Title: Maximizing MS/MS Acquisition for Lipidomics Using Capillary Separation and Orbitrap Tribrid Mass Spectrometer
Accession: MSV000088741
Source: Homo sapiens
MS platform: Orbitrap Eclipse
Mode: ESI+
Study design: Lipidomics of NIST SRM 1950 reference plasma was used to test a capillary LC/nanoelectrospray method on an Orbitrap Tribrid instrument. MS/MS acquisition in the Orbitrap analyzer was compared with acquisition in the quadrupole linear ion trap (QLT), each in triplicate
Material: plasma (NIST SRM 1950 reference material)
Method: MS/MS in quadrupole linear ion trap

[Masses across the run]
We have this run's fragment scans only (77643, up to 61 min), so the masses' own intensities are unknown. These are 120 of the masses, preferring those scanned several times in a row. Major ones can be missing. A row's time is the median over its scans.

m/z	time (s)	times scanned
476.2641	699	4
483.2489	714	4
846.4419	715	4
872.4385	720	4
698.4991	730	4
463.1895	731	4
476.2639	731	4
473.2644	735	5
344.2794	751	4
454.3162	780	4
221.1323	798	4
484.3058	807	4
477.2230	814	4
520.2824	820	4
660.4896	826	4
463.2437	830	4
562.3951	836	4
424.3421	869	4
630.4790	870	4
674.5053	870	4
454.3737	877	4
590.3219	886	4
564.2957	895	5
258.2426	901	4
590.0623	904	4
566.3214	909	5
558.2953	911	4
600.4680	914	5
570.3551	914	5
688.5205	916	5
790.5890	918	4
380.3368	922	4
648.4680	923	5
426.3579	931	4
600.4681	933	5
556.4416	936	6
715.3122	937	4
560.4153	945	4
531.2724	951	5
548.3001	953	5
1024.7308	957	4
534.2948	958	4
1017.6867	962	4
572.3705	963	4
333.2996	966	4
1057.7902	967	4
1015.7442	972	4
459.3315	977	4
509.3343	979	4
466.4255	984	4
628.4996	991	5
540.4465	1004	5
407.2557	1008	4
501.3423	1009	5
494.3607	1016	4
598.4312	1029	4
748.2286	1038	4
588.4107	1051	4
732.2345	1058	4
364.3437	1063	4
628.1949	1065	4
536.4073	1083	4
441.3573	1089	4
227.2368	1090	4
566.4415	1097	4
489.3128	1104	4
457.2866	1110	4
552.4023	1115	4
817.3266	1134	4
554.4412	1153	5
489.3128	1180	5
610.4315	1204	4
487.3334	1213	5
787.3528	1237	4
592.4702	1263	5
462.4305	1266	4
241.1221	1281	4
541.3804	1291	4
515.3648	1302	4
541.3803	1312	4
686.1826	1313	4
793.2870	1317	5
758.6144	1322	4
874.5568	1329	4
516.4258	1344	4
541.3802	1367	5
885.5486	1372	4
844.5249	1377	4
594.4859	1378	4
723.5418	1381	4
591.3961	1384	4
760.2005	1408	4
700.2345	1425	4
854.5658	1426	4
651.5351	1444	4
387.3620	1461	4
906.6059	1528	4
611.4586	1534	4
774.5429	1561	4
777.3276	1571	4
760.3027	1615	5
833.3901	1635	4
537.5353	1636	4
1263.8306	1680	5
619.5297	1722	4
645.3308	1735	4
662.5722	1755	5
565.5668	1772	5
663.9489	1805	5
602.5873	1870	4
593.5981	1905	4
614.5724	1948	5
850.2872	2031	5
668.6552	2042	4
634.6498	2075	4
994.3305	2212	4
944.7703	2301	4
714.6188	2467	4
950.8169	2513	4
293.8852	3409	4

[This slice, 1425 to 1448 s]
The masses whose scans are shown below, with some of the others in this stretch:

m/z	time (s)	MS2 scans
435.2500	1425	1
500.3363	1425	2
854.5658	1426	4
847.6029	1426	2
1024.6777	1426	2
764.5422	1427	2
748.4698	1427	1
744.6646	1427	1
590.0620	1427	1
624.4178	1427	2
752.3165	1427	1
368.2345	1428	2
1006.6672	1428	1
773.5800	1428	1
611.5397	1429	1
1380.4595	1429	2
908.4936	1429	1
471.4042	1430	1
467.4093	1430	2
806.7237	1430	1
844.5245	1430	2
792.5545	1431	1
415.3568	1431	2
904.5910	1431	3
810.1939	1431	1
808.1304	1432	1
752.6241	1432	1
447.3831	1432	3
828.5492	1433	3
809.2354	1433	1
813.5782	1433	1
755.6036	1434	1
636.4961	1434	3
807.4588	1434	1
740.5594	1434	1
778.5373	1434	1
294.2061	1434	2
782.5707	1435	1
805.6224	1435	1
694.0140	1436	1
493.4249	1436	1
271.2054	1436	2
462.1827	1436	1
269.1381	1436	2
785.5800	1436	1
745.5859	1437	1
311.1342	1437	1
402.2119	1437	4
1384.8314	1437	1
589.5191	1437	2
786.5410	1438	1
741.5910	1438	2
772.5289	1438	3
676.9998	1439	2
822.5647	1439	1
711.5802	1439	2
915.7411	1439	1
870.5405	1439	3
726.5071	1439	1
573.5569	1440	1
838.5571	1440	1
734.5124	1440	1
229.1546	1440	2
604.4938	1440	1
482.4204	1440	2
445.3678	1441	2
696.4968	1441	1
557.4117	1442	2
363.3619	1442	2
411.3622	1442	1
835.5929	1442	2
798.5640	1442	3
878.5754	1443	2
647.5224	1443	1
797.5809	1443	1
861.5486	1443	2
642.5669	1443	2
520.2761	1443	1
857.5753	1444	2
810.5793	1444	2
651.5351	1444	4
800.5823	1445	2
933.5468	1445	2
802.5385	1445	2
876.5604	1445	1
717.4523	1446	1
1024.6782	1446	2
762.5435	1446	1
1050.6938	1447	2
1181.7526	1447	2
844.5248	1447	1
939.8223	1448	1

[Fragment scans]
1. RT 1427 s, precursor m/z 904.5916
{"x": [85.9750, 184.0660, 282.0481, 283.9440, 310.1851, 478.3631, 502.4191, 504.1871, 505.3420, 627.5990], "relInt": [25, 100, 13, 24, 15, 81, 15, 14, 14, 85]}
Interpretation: Best ion formula, uncertain: C47H87NO13P+. Confidence 0.57.
Peak assignments:
  283.9440 C5H3NO11P+
  310.1851 C13H28NO7+
  478.3631 C25H53NO5P+
  505.3420 C30H50O4P+

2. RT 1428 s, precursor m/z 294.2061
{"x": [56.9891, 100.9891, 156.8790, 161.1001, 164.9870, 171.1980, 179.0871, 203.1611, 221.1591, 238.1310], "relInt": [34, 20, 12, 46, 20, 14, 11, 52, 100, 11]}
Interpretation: Best ion formula, uncertain: C17H28NO3+. Some main peaks are unassigned, so the spectrum may be mixed.

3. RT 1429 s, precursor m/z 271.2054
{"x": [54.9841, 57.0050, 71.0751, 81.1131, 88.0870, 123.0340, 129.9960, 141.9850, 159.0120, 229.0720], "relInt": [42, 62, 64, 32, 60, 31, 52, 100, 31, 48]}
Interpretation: Not annotated.

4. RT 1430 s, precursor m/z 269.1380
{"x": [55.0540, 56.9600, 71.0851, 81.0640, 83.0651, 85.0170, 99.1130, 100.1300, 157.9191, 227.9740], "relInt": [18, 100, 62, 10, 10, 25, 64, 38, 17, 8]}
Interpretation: Unknown.

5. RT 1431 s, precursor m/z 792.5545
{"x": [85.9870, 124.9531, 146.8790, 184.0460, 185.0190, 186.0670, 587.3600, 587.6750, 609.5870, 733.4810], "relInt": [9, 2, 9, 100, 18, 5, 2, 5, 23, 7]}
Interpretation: Best ion formula, uncertain: C45H79NO8P+. This scan alone may not settle the call.

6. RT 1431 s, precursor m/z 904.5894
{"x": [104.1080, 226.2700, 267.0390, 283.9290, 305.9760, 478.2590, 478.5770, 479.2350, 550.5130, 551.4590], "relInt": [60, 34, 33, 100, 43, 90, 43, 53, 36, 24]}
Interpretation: Best ion formula, uncertain: C47H87NO13P+. This scan alone may not settle the call.

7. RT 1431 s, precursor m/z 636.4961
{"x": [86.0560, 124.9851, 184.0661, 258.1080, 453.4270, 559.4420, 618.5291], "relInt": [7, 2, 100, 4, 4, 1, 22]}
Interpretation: Composition C34H71NO7P+; not identified further. This scan alone may not settle the call.

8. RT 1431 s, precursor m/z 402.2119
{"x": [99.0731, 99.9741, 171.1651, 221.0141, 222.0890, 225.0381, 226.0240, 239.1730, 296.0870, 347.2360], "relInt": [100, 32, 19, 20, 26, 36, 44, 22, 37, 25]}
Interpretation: Reads as siloxane background ion. This scan alone may not settle the call. Confidence 0.93.

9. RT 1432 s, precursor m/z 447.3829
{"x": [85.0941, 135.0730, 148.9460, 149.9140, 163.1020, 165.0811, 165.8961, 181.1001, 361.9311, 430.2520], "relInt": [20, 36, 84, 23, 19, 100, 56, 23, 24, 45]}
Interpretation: Composition C29H51O3+; not identified further. This scan alone may not settle the call. Some main peaks are unassigned, so the spectrum may be mixed.

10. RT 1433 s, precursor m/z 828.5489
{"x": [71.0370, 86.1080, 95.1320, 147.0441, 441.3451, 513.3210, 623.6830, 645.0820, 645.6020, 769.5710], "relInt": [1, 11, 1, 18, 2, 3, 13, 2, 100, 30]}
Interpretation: Best ion formula, uncertain: C46H80NNaO8P+. This scan alone may not settle the call.

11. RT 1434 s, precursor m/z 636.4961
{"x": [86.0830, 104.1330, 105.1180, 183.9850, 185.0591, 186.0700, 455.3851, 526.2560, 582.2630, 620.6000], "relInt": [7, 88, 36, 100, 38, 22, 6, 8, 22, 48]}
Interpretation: Composition C34H71NO7P+; not identified further. This scan alone may not settle the call. Some main peaks are unassigned, so the spectrum may be mixed.

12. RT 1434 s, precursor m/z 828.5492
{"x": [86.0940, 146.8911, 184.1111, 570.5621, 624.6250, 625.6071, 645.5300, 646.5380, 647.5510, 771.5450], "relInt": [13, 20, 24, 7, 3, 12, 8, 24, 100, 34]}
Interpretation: Best ion formula, uncertain: C46H80NNaO8P+. This scan alone may not settle the call. Confidence 0.52.
Peak assignments:
  184.1111 C13H14N+
  647.5510 C41H76O3P+ (C5H4NNaO5 lost)

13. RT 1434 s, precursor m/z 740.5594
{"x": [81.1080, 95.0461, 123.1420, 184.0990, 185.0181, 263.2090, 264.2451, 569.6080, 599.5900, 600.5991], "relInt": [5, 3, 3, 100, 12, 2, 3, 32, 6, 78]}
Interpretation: Best ion formula, uncertain: C42H79NO7P+. This scan alone may not settle the call. Some main peaks are unassigned, so the spectrum may be mixed.

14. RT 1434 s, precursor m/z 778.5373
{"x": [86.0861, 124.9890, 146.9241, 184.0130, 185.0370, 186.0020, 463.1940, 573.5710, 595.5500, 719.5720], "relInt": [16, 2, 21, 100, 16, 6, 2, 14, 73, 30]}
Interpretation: Ion C42H78NNaO8P+, likely [M+Na]+ of C42H78NO8P; structure open. This scan alone may not settle the call. Confidence 0.77.
Peak assignments:
  184.0130 C5H8NNaO3P+

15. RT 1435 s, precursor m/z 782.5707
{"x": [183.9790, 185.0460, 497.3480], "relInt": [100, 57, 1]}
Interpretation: Best ion formula, uncertain: C44H81NO8P+. Confidence 0.62.
Peak assignments:
  185.0460 C11H7NO2+•

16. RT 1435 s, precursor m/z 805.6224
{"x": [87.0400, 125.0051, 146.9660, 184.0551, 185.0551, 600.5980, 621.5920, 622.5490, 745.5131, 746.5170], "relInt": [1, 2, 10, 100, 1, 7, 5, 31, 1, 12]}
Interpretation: Best ion formula, uncertain: C47H86N2O6P+. Some main peaks are unassigned, so the spectrum may be mixed.

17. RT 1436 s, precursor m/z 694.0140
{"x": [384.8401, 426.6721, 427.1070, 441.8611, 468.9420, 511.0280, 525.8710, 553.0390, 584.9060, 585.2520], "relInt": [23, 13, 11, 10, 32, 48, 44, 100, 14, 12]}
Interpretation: Reads as inorganic or metal-containing ion. Confidence 0.65.

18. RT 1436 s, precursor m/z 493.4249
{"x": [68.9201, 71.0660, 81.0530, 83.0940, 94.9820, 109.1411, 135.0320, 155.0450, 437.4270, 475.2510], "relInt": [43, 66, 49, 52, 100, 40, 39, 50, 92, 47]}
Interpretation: Best ion formula, uncertain: C31H57O4+. Possibly formed in the source.

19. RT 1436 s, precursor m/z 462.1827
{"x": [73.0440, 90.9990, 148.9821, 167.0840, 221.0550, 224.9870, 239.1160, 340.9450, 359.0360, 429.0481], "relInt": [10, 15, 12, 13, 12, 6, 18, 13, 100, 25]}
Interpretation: Reads as siloxane background ion. This scan alone may not settle the call. Confidence 0.93.

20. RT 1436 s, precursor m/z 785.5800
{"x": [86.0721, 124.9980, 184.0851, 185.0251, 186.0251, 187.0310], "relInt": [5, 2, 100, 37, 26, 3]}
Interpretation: Best ion formula, uncertain: C43H82N2O8P+.

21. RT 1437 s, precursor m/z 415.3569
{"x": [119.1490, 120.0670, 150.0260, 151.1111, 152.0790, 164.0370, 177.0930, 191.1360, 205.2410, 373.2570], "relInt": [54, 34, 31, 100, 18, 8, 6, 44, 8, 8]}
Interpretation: Best ion formula, uncertain: C28H47O2+. Some main peaks are unassigned, so the spectrum may be mixed.

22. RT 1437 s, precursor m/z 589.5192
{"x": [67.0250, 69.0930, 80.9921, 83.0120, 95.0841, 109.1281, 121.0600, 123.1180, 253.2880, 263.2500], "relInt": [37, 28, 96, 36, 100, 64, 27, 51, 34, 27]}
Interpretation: Best ion formula, uncertain: C38H69O4+.

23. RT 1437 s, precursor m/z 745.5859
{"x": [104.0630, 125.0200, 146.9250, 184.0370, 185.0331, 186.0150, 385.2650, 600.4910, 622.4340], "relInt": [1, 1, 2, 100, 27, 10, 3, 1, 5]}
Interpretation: A weak lead: PE O-36:3, C41H78NO7P, [M+NH4]+. Confidence 0.55.
Peak assignments:
  184.0370 C4H11NO5P+
  186.0150 C3H9NO6P+

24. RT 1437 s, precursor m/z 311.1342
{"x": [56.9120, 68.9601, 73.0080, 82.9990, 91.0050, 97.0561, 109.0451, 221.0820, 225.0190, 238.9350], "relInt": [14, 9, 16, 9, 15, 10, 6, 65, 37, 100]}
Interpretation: Reads as siloxane background ion. This scan alone may not settle the call. Confidence 0.93.

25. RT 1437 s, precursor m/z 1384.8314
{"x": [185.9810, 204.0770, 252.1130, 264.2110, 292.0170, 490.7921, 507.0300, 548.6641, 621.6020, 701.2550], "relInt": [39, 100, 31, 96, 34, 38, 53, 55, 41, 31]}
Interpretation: Best ion formula, uncertain: C67H122N3O26+. This scan alone may not settle the call. Some main peaks are unassigned, so the spectrum may be mixed.

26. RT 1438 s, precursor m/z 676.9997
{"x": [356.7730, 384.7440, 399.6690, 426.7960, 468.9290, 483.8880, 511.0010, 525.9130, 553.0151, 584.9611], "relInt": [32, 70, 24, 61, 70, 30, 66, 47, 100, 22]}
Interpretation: Reads as inorganic or metal-containing ion. Confidence 0.65.

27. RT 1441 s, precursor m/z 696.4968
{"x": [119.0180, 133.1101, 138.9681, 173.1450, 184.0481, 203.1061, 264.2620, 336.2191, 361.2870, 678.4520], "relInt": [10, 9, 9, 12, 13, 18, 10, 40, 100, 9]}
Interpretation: Tentative formulas, best first: C39H71NO7P+, score 0.41.

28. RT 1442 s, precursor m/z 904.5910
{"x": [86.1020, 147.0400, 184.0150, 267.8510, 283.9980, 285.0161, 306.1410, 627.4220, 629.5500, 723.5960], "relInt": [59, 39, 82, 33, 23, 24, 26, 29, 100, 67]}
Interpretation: Best ion formula, uncertain: C47H87NO13P+.

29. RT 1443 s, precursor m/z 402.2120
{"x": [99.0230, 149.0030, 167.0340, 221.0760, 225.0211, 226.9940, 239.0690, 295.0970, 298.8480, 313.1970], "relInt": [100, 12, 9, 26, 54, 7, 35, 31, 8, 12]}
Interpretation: Reads as siloxane background ion. This scan alone may not settle the call. Confidence 0.93.

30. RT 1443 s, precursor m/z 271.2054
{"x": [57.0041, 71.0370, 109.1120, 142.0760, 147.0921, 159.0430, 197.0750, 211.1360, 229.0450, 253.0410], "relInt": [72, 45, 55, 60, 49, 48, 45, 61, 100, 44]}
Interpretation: Not annotated.

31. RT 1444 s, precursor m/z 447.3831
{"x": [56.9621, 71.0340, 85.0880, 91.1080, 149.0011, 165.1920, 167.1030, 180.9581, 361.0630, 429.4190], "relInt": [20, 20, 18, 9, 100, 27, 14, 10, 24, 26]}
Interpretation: Best ion formula, uncertain: C29H51O3+. This scan alone may not settle the call. Some main peaks are unassigned, so the spectrum may be mixed.

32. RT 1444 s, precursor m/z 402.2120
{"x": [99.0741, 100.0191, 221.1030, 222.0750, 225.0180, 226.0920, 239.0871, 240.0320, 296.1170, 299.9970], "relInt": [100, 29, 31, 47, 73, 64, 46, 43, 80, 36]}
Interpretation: Reads as siloxane background ion. This scan alone may not settle the call. Confidence 0.93.

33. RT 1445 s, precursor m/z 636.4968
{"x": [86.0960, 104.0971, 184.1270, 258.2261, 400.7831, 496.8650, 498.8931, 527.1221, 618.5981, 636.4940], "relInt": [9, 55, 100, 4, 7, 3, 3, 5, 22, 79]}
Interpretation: Best ion formula, uncertain: C34H71NO7P+. This scan alone may not settle the call. Some main peaks are unassigned, so the spectrum may be mixed.

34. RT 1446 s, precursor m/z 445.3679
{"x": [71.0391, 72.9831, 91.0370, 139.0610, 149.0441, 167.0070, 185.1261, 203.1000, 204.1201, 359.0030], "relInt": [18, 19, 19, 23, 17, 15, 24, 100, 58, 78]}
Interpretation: No confident match or formula.

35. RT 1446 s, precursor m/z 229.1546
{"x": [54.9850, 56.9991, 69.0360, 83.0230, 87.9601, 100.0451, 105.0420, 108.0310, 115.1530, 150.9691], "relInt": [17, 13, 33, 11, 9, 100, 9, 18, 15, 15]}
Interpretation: Best ion formula, uncertain: C11H21N2O3+. This scan alone may not settle the call. Some main peaks are unassigned, so the spectrum may be mixed.

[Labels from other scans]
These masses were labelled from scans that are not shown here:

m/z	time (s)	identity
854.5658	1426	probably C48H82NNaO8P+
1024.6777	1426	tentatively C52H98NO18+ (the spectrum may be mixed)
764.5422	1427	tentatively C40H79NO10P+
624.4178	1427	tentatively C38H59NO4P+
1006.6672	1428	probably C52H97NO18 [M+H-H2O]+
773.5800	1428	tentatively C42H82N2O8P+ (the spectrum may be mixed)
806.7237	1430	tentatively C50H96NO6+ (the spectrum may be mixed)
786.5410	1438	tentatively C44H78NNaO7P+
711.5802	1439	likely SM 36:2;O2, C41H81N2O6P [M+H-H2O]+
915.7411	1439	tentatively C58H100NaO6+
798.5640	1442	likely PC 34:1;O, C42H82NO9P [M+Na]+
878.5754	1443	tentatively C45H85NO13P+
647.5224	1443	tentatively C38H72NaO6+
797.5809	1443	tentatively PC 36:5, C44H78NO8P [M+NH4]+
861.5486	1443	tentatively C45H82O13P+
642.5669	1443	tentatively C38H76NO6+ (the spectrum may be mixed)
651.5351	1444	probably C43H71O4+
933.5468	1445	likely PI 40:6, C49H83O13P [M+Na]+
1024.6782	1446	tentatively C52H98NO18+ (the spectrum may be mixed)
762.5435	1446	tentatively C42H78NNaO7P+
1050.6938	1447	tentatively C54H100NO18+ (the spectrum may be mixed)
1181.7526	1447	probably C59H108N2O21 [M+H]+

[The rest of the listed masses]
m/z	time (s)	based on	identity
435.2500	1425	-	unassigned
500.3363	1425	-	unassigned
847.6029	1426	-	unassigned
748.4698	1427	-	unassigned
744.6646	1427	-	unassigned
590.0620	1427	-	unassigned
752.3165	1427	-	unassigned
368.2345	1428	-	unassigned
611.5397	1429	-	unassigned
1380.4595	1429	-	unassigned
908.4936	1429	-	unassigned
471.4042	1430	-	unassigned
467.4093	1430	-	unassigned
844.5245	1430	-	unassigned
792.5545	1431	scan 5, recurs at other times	tentatively C45H79NO8P+ (perhaps background, or a peak's tail)
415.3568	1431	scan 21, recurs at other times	tentatively C28H47O2+ (the spectrum may be mixed) (perhaps background, or a peak's tail)
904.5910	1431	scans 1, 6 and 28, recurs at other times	tentatively C47H87NO13P+ (perhaps background, or a peak's tail)
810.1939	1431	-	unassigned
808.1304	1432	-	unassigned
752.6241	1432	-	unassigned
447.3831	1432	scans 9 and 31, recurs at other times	probably C29H51O3+ (the spectrum may be mixed) (perhaps background, or a peak's tail)
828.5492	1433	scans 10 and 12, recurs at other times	tentatively C46H80NNaO8P+ (perhaps background, or a peak's tail)
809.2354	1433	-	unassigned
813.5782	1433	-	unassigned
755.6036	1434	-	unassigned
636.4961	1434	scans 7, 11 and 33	probably C34H71NO7P+
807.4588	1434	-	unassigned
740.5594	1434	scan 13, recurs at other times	tentatively C42H79NO7P+ (the spectrum may be mixed) (perhaps background, or a peak's tail)
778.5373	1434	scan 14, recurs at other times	probably C42H78NO8P [M+Na]+ (perhaps background, or a peak's tail)
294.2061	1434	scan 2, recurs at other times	tentatively C17H28NO3+ (the spectrum may be mixed) (perhaps background, or a peak's tail)
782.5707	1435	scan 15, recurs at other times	tentatively C44H81NO8P+ (perhaps background, or a peak's tail)
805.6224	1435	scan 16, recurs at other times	tentatively C47H86N2O6P+ (the spectrum may be mixed) (perhaps background, or a peak's tail)
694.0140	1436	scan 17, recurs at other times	probably an inorganic or metal-containing ion (perhaps background, or a peak's tail)
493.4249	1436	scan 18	tentatively C31H57O4+
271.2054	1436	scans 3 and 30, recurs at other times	unassigned (perhaps background, or a peak's tail)
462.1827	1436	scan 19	probably a siloxane background ion
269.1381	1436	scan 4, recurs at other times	unassigned (perhaps background, or a peak's tail)
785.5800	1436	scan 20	tentatively C43H82N2O8P+
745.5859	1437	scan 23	tentatively PE O-36:3, C41H78NO7P [M+NH4]+
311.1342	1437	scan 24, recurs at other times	probably a siloxane background ion (perhaps background, or a peak's tail)
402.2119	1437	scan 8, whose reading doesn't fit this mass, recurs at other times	unassigned (perhaps background, or a peak's tail)
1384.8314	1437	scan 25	tentatively C67H122N3O26+ (the spectrum may be mixed)
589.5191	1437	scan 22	tentatively C38H69O4+
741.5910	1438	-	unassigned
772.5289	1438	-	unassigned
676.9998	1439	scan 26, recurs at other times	probably an inorganic or metal-containing ion (perhaps background, or a peak's tail)
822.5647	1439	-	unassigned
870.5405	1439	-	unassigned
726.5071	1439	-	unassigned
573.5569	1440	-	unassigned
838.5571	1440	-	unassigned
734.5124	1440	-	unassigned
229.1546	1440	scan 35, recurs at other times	tentatively C11H21N2O3+ (the spectrum may be mixed) (perhaps background, or a peak's tail)
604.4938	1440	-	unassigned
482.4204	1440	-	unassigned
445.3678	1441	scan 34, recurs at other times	unassigned (perhaps background, or a peak's tail)
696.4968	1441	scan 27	unassigned
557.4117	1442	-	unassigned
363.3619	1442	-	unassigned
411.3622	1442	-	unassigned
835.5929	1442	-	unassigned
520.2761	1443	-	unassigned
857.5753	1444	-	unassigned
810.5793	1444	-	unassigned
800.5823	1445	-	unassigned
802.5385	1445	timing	probably [M+Na]+ of the molecule that gives 797.5809 (tentatively PC 36:5)
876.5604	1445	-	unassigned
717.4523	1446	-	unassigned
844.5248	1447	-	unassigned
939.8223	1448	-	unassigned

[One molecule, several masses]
- At 1443 s, 2 masses probably come from one molecule, tentatively PC 36:5 (C44H78NO8P): 797.5809 [M+NH4]+ and 802.5385 [M+Na]+.